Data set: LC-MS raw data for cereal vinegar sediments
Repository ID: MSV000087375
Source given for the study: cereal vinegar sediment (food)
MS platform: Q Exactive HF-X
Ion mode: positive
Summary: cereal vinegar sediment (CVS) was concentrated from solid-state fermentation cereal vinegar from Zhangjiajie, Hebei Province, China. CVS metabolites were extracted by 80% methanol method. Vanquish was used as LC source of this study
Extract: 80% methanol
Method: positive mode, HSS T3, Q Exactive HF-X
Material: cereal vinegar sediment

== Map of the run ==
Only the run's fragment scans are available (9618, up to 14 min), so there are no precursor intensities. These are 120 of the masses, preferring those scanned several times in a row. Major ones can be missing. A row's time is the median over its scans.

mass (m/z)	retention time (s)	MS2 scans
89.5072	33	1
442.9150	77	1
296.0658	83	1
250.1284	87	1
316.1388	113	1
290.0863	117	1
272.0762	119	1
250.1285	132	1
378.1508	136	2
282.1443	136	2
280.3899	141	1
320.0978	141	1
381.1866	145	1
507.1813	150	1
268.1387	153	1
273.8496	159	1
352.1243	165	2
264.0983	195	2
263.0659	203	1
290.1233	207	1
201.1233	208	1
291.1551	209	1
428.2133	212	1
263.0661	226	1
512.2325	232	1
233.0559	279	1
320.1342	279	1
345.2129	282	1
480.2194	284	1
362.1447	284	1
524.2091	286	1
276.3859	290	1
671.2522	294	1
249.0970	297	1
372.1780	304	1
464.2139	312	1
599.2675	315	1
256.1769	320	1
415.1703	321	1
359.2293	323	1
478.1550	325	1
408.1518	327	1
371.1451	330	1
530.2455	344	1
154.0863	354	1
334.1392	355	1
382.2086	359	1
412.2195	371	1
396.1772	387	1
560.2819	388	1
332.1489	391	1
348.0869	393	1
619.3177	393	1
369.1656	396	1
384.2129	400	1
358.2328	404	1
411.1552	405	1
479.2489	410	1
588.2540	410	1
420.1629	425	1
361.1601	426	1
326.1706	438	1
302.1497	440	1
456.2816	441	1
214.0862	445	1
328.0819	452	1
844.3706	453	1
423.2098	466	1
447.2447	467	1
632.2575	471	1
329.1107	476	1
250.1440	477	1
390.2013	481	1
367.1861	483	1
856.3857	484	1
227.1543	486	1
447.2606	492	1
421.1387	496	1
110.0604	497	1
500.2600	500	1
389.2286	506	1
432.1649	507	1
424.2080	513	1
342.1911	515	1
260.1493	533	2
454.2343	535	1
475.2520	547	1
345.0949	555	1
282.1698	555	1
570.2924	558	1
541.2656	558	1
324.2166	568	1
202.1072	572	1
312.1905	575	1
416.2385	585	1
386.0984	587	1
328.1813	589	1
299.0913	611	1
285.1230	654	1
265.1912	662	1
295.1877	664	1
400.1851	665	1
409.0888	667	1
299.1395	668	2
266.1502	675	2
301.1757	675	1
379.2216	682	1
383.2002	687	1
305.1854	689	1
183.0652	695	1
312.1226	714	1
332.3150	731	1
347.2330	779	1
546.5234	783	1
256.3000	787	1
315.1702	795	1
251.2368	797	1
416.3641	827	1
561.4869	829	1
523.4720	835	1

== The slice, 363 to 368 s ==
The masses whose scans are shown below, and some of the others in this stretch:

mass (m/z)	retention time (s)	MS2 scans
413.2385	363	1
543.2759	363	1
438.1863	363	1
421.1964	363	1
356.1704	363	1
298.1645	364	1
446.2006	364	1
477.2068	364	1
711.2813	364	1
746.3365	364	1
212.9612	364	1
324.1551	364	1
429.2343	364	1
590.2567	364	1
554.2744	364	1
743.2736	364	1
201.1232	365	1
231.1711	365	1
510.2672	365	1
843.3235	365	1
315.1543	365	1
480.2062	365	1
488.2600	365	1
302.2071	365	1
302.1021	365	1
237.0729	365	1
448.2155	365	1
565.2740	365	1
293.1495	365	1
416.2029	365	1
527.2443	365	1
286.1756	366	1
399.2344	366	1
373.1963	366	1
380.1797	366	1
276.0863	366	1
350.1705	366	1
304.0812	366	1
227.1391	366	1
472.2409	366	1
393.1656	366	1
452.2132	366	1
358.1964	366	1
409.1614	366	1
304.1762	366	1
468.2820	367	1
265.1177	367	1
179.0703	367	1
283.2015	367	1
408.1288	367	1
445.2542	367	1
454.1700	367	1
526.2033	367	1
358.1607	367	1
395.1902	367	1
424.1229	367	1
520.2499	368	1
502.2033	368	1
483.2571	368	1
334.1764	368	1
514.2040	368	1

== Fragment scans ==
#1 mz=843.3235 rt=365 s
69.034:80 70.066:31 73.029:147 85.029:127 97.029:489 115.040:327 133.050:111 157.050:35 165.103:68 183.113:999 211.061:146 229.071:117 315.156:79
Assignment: Small ions: 165.103 C9H13N2O+, 115.040 C5H7O3+, 97.029 C5H5O2+, 85.029 C4H5O2+, 73.029 C3H5O2+, 69.034 C4H5O+.

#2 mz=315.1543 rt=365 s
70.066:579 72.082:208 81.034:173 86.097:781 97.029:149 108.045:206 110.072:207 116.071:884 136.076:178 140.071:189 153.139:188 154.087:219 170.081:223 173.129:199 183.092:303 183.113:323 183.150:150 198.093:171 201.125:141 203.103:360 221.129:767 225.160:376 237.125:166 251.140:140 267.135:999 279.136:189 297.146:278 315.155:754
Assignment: Best formula C14H22N2O6 as [M+H]+; not identified further.
Annotated peaks: 70.066 C4H8N+ | 72.082 C4H10N+ | 81.034 C5H5O+ | 86.097 C5H12N+ | 97.029 C5H5O2+ | 108.045 C6H6NO+ | 116.071 C5H10NO2+ loss of C9H13NO4 | 136.076 C8H10NO+ loss of C6H13NO5 | 140.071 C7H10NO2+ loss of C7H13NO4 | 153.139 C9H17N2+ loss of C5H6O6 | 154.087 C8H12NO2+ loss of C6H11NO4 | 170.081 C8H12NO3+ loss of C6H11NO3 | 173.129 C8H17N2O2+ loss of C6H6O4 | 183.092 C12H11N2+ | 183.113 C9H15N2O2+ loss of C5H8O4 | 183.150 C10H19N2O+ loss of C4H4O5 | 198.093 C13H12NO+ | 201.125 C9H17N2O3+ loss of C5H6O3 | 203.103 C8H15N2O4+ loss of C6H8O2 | 221.129 C12H17N2O2+ loss of C2H6O4 | 225.160 C12H21N2O2+ loss of C2H2O4 | 237.125 C12H17N2O3+ loss of C2H6O3 | 251.140 C13H19N2O3+ loss of CH2O2 + H2O | 267.135 C13H19N2O4+ loss of CH4O2 | 279.136 C14H19N2O4+ loss of 2 H2O | 297.146 C14H21N2O5+ loss of H2O | 315.155 C14H23N2O6+ precursor

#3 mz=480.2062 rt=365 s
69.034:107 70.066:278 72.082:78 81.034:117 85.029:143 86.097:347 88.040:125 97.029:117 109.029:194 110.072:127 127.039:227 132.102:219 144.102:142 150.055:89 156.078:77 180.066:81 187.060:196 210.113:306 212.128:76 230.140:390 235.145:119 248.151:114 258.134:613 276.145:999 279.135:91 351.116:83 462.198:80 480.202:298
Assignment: Small ions: 156.078 C6H10N3O2+, 144.102 C7H14NO2+, 132.102 C6H14NO2+, 127.039 C6H7O3+, 110.072 C5H8N3+, 109.029 C6H5O2+, 97.029 C5H5O2+, 88.040 C3H6NO2+, 86.097 C5H12N+, 85.029 C4H5O2+, 81.034 C5H5O+, 72.082 C4H10N+, 70.066 C4H8N+. Formula candidates: C19H31N5NaO8+, score 0.09.

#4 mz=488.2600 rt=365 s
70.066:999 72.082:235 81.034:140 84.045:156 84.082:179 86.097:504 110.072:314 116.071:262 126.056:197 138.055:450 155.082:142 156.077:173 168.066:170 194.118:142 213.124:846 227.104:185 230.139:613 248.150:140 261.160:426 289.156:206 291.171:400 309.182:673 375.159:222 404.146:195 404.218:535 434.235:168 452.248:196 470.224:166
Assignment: C22H38N3O9+; most likely C22H37N3O9 as [M+H]+. No structure assigned. This scan alone may not settle the call. Estimated probability 0.78.
Annotated peaks: 70.066 C4H8N+ | 72.082 C4H10N+ | 81.034 C5H5O+ | 84.045 C4H6NO+ | 84.082 C5H10N+ | 86.097 C5H12N+ | 110.072 C5H8N3+ | 116.071 C5H10NO2+ | 126.056 C6H8NO2+ | 138.055 C7H8NO2+ | 155.082 C7H11N2O2+ | 156.077 C6H10N3O2+ | 168.066 C8H10NO3+ | 194.118 C11H16NO2+ | 213.124 C10H17N2O3+ | 227.104 C10H15N2O4+ | 230.139 C11H20NO4+ | 248.150 C11H22NO5+ | 261.160 C15H21N2O2+ | 291.171 C16H23N2O3+ loss of C6H15NO6 | 309.182 C16H25N2O4+ loss of C6H13NO5 | 404.218 C18H32N2O8+•

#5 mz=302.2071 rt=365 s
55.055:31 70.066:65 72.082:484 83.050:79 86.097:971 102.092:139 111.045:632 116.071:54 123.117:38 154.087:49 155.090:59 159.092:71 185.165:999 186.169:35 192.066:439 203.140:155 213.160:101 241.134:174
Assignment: C14H28N3O4+; most likely C14H27N3O4 as [M+H]+. No structure assigned. Estimated probability 0.98.
Annotated peaks: 70.066 C4H8N+ | 72.082 C4H10N+ | 83.050 C5H7O+ | 86.097 C5H12N+ | 102.092 C5H12NO+ | 111.045 C6H7O2+ loss of C8H21N3O2 | 116.071 C5H10NO2+ loss of C9H18N2O2 | 154.087 C8H12NO2+ loss of C6H16N2O2 | 159.092 C10H11N2+ | 185.165 C10H21N2O+ loss of C4H7NO3 | 203.140 C9H19N2O3+ loss of C5H9NO | 213.160 C11H21N2O2+ loss of C3H7NO2

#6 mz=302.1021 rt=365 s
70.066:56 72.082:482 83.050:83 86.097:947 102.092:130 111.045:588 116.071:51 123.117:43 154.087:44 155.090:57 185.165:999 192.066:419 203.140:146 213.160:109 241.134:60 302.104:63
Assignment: Ion formula probably C16H16NO5+. Another ion of the same compound would help confirm this.

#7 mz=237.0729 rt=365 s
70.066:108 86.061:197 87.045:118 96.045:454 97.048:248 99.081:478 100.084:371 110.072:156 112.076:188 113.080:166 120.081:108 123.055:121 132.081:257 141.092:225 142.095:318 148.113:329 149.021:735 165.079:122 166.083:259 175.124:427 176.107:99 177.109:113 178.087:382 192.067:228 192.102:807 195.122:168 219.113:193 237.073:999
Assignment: Small ions: 141.092 C8H13O2+, 110.072 C5H8N3+, 99.081 C6H11O+, 87.045 C4H7O2+.

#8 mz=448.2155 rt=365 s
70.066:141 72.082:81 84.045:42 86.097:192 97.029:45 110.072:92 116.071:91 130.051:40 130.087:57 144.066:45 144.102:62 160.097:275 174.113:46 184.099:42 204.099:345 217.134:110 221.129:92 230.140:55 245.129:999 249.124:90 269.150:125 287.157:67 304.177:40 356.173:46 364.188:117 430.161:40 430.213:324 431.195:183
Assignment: Small ions: 160.097 C7H14NO3+, 130.087 C6H12NO2+, 116.071 C5H10NO2+, 110.072 C5H8N3+, 86.097 C5H12N+, 72.082 C4H10N+, 70.066 C4H8N+.

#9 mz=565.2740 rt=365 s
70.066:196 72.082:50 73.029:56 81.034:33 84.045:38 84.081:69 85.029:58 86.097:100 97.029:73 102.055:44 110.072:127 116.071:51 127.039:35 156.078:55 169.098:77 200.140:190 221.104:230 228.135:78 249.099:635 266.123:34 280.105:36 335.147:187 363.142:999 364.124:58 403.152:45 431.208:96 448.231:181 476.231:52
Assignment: C24H37N8O8+; most likely C24H36N8O8 as [M+H]+. No structure assigned. Estimated probability 0.98. Class: Polypeptides.
Annotated peaks: 70.066 C4H8N+ | 72.082 C4H10N+ | 73.029 C3H5O2+ | 84.081 C5H10N+ | 85.029 C4H5O2+ | 86.097 C5H12N+ | 97.029 C5H5O2+ | 102.055 C4H8NO2+ | 110.072 C5H8N3+ | 116.071 C5H10NO2+ | 156.078 C6H10N3O2+ | 169.098 C8H13N2O2+ | 200.140 C9H18N3O2+ | 221.104 C10H13N4O2+ | 228.135 C10H18N3O3+ | 363.142 C15H19N6O5+ | 364.124 C10H18N7O8+ | 448.231 C20H30N7O5+ loss of C4H7NO3

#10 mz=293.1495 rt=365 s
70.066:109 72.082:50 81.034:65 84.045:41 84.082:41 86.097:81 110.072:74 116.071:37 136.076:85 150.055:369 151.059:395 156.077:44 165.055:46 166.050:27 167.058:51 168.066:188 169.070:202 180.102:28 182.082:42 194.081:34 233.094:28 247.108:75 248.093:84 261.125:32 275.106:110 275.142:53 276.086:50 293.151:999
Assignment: Ion formula probably C15H21N2O4+. This scan alone may not settle the call. Estimated probability 0.89.
Annotated peaks: 70.066 C4H8N+ | 72.082 C4H10N+ | 81.034 C5H5O+ | 84.045 C4H6NO+ | 84.082 C5H10N+ | 86.097 C5H12N+ | 116.071 C5H10NO2+ loss of C10H11NO2 | 136.076 C8H10NO+ loss of C7H11NO3 | 150.055 C8H8NO2+ loss of C7H13NO2 | 165.055 C9H9O3+ loss of C6H12N2O | 166.050 C8H8NO3+ loss of C7H13NO | 167.058 C8H9NO3+• | 168.066 C8H10NO3+ loss of C7H11NO | 180.102 C10H14NO2+ loss of C5H7NO2 | 182.082 C9H12NO3+ loss of C6H9NO | 194.081 C10H12NO3+ loss of C5H9NO | 247.108 C13H15N2O3+ loss of C2H6O | 248.093 C13H14NO4+ loss of C2H7N | 261.125 C14H17N2O3+ loss of CH4O | 293.151 C15H21N2O4+ precursor

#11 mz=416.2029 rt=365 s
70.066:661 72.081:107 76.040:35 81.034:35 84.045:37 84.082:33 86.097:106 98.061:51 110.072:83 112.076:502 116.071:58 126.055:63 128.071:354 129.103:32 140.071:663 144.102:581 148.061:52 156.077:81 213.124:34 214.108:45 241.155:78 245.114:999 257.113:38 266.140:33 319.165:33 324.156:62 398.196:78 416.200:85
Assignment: C18H30N3O8+; most likely C18H29N3O8 as [M+H]+. No structure assigned. Estimated probability 0.99.
Annotated peaks: 70.066 C4H8N+ | 72.081 C4H10N+ | 86.097 C5H12N+ | 98.061 C5H8NO+ | 110.072 C5H8N3+ | 112.076 C6H10NO+ | 116.071 C5H10NO2+ | 126.055 C6H8NO2+ | 128.071 C6H10NO2+ | 140.071 C7H10NO2+ | 144.102 C7H14NO2+ | 148.061 C5H10NO4+ | 156.077 C6H10N3O2+ | 214.108 C10H16NO4+ | 241.155 C12H21N2O3+ loss of C6H9NO5 | 245.114 C10H17N2O5+ loss of C8H13NO3 | 324.156 C15H22N3O5+ loss of C3H8O3 | 416.200 C18H30N3O8+ precursor

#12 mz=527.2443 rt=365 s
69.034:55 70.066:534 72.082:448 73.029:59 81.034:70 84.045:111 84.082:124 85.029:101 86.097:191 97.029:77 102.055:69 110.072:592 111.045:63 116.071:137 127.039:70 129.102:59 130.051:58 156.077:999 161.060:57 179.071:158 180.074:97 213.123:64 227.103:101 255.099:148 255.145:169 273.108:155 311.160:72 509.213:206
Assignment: Small ions: 156.077 C6H10N3O2+, 130.051 C5H8NO3+, 129.102 C6H13N2O+, 127.039 C6H7O3+, 116.071 C5H10NO2+, 111.045 C6H7O2+, 110.072 C5H8N3+, 102.055 C4H8NO2+, 97.029 C5H5O2+, 86.097 C5H12N+, 85.029 C4H5O2+, 84.082 C5H10N+, 84.045 C4H6NO+, 81.034 C5H5O+, 73.029 C3H5O2+, 72.082 C4H10N+, 70.066 C4H8N+, 69.034 C4H5O+.

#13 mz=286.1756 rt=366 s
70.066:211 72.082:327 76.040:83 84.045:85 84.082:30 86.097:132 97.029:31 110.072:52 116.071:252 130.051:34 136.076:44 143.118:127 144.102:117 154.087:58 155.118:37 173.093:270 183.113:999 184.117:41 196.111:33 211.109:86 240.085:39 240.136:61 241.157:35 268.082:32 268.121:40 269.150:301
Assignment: C13H24N3O4+; most likely C13H23N3O4 as [M+H]+. No structure assigned. Estimated probability 0.78.
Ranked candidates for C13H23N3O4 [M+H]+: CC(C)CC(N)C(=O)NCC(=O)N1CCCC1C(=O)O 0.11 | Ile-Gly-Pro, CCC(C)C(N)C(=O)NCC(=O)N1CCCC1C(=O)O 0.05 | CCC(C)C1NC(=O)COC(=O)C(CCCN)NC1=O (in silico) 0.03 | something else 0.81
Annotated peaks: 70.066 C4H8N+ | 72.082 C4H10N+ | 76.040 C2H6NO2+ | 84.045 C4H6NO+ | 86.097 C5H12N+ | 110.072 C5H8N3+ loss of C8H16O4 | 116.071 C5H10NO2+ loss of C8H14N2O2 | 136.076 C8H10NO+ loss of C5H14N2O3 | 143.118 C7H15N2O+ loss of C6H9NO3 | 144.102 C7H14NO2+ loss of C6H10N2O2 | 154.087 C8H12NO2+ loss of C5H12N2O2 | 173.093 C7H13N2O3+ loss of C6H11NO | 183.113 C9H15N2O2+ loss of C4H9NO2 | 211.109 C10H15N2O3+ loss of C3H9NO | 240.136 C11H18N3O3+ loss of C2H6O | 269.150 C13H21N2O4+ loss of NH3

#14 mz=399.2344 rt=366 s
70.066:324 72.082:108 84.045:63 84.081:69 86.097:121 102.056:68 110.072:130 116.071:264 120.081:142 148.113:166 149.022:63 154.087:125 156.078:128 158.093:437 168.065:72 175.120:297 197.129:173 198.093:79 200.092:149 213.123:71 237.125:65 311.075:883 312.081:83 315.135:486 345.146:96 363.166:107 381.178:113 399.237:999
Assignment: Ion formula probably C17H31N6O5+. Estimated probability 0.84.
Annotated peaks: 70.066 C4H8N+ | 72.082 C4H10N+ | 84.045 C4H6NO+ | 84.081 C5H10N+ | 86.097 C5H12N+ | 102.056 C4H8NO2+ | 110.072 C5H8N3+ | 116.071 C5H10NO2+ | 120.081 C8H10N+ | 148.113 C10H14N+ | 154.087 C8H12NO2+ | 156.078 C6H10N3O2+ | 158.093 C6H12N3O2+ | 168.065 C8H10NO3+ | 175.120 C6H15N4O2+ | 197.129 C10H17N2O2+ | 198.093 C13H12NO+ | 200.092 C9H14NO4+ loss of C8H17N5O | 237.125 C12H17N2O3+ loss of C5H14N4O2 | 399.237 C17H31N6O5+ precursor

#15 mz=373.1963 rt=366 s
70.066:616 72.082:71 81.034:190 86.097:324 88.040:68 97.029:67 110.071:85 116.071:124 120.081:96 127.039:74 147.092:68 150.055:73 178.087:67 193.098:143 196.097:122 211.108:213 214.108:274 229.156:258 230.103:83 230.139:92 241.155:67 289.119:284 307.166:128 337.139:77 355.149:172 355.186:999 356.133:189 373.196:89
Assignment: C17H29N2O7+; most likely C17H28N2O7 as [M+H]+. No structure assigned. Estimated probability 0.85.
Annotated peaks: 70.066 C4H8N+ | 72.082 C4H10N+ | 81.034 C5H5O+ | 86.097 C5H12N+ | 88.040 C3H6NO2+ | 97.029 C5H5O2+ | 116.071 C5H10NO2+ | 120.081 C8H10N+ | 127.039 C6H7O3+ | 147.092 C9H11N2+ | 150.055 C8H8NO2+ | 178.087 C10H12NO2+ loss of C7H17NO5 | 193.098 C10H13N2O2+ loss of C7H16O5 | 196.097 C10H14NO3+ loss of C7H15NO4 | 211.108 C10H15N2O3+ loss of C7H14O4 | 214.108 C10H16NO4+ loss of C7H13NO3 | 229.156 C11H21N2O3+ loss of C6H8O4 | 230.103 C10H16NO5+ loss of C7H13NO2 | 230.139 C11H20NO4+ loss of C6H9NO3 | 241.155 C12H21N2O3+ loss of C5H8O4 | 289.119 C15H17N2O4+ | 307.166 C16H23N2O4+ | 373.196 C17H29N2O7+ precursor

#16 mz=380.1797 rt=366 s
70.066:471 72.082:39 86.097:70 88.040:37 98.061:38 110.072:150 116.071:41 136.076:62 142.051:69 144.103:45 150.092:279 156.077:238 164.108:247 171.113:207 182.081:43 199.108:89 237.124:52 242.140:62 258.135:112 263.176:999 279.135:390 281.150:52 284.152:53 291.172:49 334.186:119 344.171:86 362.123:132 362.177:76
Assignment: C16H27N3NaO6+; most likely C16H27N3O6 as [M+Na]+. No structure assigned. Another ion of the same compound would help confirm this. Estimated probability 0.92.
Annotated peaks: 70.066 C4H8N+ | 86.097 C5H12N+ | 110.072 C5H8N3+ | 116.071 C5H10NO2+ | 136.076 C8H10NO+ | 142.051 C6H8NO3+ | 144.103 C7H14NO2+ | 150.092 C9H12NO+ | 156.077 C6H10N3O2+ | 164.108 C10H14NO+ | 171.113 C8H15N2O2+ | 199.108 C9H15N2O3+ loss of C7H12NNaO3 | 237.124 C12H17N2O3+ loss of C4H10NNaO3 | 242.140 C12H20NO4+ loss of C4H7N2NaO2 | 258.135 C12H20NO5+ loss of C4H7N2NaO | 263.176 C15H23N2O2+ loss of CH4NNaO4 | 279.135 C14H19N2O4+ | 281.150 C14H21N2O4+ loss of C2H6NNaO2 | 291.172 C16H23N2O3+

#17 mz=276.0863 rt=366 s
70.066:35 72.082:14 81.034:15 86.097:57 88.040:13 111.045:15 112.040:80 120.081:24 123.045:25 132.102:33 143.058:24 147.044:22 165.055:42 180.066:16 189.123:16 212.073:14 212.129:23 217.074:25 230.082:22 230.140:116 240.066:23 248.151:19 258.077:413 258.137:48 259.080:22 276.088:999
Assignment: C14H14NO5+; most likely C14H13NO5 as [M+H]+. No structure assigned. Estimated probability 0.86.
Annotated peaks: 70.066 C4H8N+ | 112.040 C5H6NO2+ loss of C9H8O3 | 120.081 C8H10N+ loss of C6H4O5 | 123.045 C7H7O2+ loss of C7H7NO3 | 147.044 C9H7O2+ loss of C5H7NO3 | 165.055 C9H9O3+ loss of C5H5NO2 | 230.082 C13H12NO3+ loss of CH2O2 | 240.066 C14H10NO3+ loss of 2 H2O | 258.077 C14H12NO4+ loss of H2O | 276.088 C14H14NO5+ precursor

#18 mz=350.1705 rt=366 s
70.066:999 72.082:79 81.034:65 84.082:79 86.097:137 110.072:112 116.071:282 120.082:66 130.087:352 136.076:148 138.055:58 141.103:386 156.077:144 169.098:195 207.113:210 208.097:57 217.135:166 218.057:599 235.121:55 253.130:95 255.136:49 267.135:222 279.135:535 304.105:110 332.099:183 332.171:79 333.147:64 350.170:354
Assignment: Ion formula C17H24N3O5+; adduct and structure open. Estimated probability 1.00.
Annotated peaks: 70.066 C4H8N+ | 72.082 C4H10N+ | 81.034 C5H5O+ | 84.082 C5H10N+ | 86.097 C5H12N+ | 110.072 C5H8N3+ | 116.071 C5H10NO2+ | 120.082 C8H10N+ | 130.087 C6H12NO2+ | 136.076 C8H10NO+ | 138.055 C7H8NO2+ | 141.103 C7H13N2O+ | 156.077 C6H10N3O2+ loss of C11H14O3 | 169.098 C8H13N2O2+ loss of C9H11NO3 | 207.113 C11H15N2O2+ loss of C6H9NO3 | 208.097 C11H14NO3+ loss of C6H10N2O2 | 217.135 C13H17N2O+ loss of C4H7NO4 | 218.057 C10H8N3O3+ loss of C7H16O2 | 255.136 C12H19N2O4+ loss of C5H5NO | 267.135 C13H19N2O4+ loss of C4H5NO | 279.135 C14H19N2O4+ loss of C3H5NO | 333.147 C17H21N2O5+ loss of NH3 | 350.170 C17H24N3O5+ precursor

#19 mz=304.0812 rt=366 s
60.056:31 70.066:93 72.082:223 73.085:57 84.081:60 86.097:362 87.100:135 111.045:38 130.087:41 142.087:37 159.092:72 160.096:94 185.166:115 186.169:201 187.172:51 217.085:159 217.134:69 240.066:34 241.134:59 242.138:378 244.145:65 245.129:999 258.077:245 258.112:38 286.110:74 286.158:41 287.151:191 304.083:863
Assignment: Neutral losses: CH2O2 to 258.077. Small ions: 86.097 C5H12N+, 84.081 C5H10N+, 72.082 C4H10N+, 70.066 C4H8N+.

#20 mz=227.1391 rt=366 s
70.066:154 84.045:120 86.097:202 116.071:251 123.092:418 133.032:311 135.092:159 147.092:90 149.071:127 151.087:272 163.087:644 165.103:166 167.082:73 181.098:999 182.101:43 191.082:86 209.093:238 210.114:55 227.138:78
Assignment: Ion formula C11H19N2O3+; adduct and structure open. Estimated probability 0.97.
Annotated peaks: 70.066 C4H8N+ loss of C7H11NO3 | 84.045 C4H6NO+ loss of C7H13NO2 | 86.097 C5H12N+ loss of C6H7NO3 | 116.071 C5H10NO2+ loss of C6H9NO | 123.092 C7H11N2+ loss of C4H8O3 | 135.092 C8H11N2+ loss of C3H8O3 | 147.092 C9H11N2+ | 149.071 C8H9N2O+ | 151.087 C8H11N2O+ loss of C3H8O2 | 163.087 C9H11N2O+ | 165.103 C9H13N2O+ loss of C2H6O2 | 167.082 C8H11N2O2+ loss of C3H8O | 181.098 C9H13N2O2+ loss of C2H6O | 210.114 C11H16NO3+ loss of NH3 | 227.138 C11H19N2O3+ precursor

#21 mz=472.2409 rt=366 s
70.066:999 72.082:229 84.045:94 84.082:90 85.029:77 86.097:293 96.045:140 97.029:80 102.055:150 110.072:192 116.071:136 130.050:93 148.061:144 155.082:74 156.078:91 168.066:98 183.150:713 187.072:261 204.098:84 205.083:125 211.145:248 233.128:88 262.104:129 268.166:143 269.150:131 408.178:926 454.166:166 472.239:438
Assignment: Small ions: 156.078 C6H10N3O2+, 155.082 C7H11N2O2+, 116.071 C5H10NO2+, 110.072 C5H8N3+, 102.055 C4H8NO2+, 97.029 C5H5O2+, 96.045 C5H6NO+, 86.097 C5H12N+, 85.029 C4H5O2+, 84.082 C5H10N+, 84.045 C4H6NO+, 72.082 C4H10N+, 70.066 C4H8N+.

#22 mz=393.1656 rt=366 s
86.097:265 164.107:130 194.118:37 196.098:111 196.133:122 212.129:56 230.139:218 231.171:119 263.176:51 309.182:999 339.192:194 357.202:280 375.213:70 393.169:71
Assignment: Small ions: 164.107 C10H14NO+, 86.097 C5H12N+. Formula candidates: C19H25N2O7+, score 0.46.

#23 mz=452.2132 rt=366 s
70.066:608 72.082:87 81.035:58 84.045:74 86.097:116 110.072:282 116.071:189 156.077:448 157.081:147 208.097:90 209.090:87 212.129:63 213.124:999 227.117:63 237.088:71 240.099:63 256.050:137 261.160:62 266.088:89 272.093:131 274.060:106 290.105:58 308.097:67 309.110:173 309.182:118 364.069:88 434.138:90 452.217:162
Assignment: Ion formula probably C20H30N5O7+. Estimated probability 0.53.
Annotated peaks: 70.066 C4H8N+ | 72.082 C4H10N+ | 81.035 C5H5O+ | 84.045 C4H6NO+ | 86.097 C5H12N+ | 110.072 C5H8N3+ | 116.071 C5H10NO2+ | 156.077 C6H10N3O2+ | 212.129 C11H18NO3+ | 213.124 C10H17N2O3+ | 237.088 C11H13N2O4+ | 240.099 C10H14N3O4+ | 272.093 C15H14NO4+ loss of C5H16N4O3 | 274.060 C13H10N2O5+• | 309.110 C14H17N2O6+ loss of C6H13N3O | 309.182 C16H25N2O4+ loss of C4H5N3O3 | 452.217 C20H30N5O7+ precursor

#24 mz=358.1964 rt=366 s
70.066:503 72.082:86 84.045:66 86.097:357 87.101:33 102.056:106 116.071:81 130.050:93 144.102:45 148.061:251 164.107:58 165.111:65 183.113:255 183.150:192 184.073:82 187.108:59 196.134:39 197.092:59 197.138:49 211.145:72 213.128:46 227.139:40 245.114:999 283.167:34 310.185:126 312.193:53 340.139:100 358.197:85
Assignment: Appears at about the same time as scan 16, and together they fit one molecule, C16H27N3O6, as [M+Na]+ there and [M+H]+ here. Tentatively Ile-Pro-Glu, CCC(C)C(N)C(=O)N1CCCC1C(=O)NC(CCC(=O)O)C(=O)O or a related isomer (C16H27N3O6, [M+H]+). Estimated probability 0.50.
Annotated peaks: 70.066 C4H8N+ | 72.082 C4H10N+ | 84.045 C4H6NO+ | 86.097 C5H12N+ | 102.056 C4H8NO2+ | 116.071 C5H10NO2+ | 130.050 C5H8NO3+ | 144.102 C7H14NO2+ | 148.061 C5H10NO4+ | 164.107 C10H14NO+ loss of C6H14N2O5 | 183.113 C9H15N2O2+ loss of C7H13NO4 | 183.150 C10H19N2O+ loss of C6H9NO5 | 197.092 C9H13N2O3+ loss of C7H15NO3 | 211.145 C11H19N2O2+ loss of C5H9NO4 | 213.128 C15H17O+ | 245.114 C10H17N2O5+ loss of C6H11NO | 312.193 C15H26N3O4+ loss of CH2O2 | 358.197 C16H28N3O6+ precursor

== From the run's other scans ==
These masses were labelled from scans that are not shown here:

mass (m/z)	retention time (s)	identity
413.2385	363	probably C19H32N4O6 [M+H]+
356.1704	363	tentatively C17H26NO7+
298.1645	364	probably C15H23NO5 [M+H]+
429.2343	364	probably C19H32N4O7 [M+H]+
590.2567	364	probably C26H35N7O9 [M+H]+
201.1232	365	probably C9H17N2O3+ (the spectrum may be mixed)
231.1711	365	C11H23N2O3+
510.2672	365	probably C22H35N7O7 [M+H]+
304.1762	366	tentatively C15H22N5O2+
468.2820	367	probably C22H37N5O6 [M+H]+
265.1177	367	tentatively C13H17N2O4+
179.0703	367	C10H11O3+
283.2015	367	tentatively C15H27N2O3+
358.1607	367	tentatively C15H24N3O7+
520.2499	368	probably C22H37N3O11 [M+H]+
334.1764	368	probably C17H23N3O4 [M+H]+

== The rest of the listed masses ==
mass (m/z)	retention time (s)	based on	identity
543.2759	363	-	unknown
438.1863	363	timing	probably [M+Na]+ of the molecule that gives 416.2029 (C18H29N3O8)
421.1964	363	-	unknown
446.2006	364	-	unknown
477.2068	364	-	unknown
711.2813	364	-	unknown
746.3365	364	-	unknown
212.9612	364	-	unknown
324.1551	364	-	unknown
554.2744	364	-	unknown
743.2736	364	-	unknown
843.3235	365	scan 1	unknown
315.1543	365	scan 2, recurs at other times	probably C14H22N2O6 [M+H]+ (perhaps background, or a peak's tail)
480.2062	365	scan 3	unknown
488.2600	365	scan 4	probably C22H37N3O9 [M+H]+
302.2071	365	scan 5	probably C14H27N3O4 [M+H]+
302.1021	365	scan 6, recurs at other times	tentatively C16H16NO5+ (perhaps background, or a peak's tail)
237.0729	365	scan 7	unknown
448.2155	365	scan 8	unknown
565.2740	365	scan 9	probably C24H36N8O8 [M+H]+
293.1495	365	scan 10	tentatively C15H21N2O4+
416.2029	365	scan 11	probably C18H29N3O8 [M+H]+
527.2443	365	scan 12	unknown
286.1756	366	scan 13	probably C13H23N3O4 [M+H]+
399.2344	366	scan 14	tentatively C17H31N6O5+
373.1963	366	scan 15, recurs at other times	probably C17H28N2O7 [M+H]+ (perhaps background, or a peak's tail)
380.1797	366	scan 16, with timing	probably [M+Na]+ of the molecule that gives 358.1964 (tentatively Ile-Pro-Glu or an isomer)
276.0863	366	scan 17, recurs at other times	probably C14H13NO5 [M+H]+ (perhaps background, or a peak's tail)
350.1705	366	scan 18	C17H24N3O5+
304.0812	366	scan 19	unknown
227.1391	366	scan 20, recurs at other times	C11H19N2O3+ (perhaps background, or a peak's tail)
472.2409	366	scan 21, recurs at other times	unknown (perhaps background, or a peak's tail)
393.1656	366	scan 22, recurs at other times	unknown (perhaps background, or a peak's tail)
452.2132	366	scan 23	tentatively C20H30N5O7+
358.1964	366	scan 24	tentatively Ile-Pro-Glu or an isomer, C16H27N3O6 [M+H]+
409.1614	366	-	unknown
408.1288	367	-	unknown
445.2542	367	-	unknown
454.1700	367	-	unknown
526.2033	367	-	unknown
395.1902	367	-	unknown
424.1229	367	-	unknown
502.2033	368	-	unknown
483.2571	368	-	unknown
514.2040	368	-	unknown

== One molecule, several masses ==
- At 365 s, 2 masses probably come from one molecule, C18H29N3O8: 416.2029 [M+H]+ and 438.1863 [M+Na]+.
- At 366 s, 2 masses probably come from one molecule, tentatively Ile-Pro-Glu or an isomer (C16H27N3O6): 358.1964 [M+H]+ and 380.1797 [M+Na]+.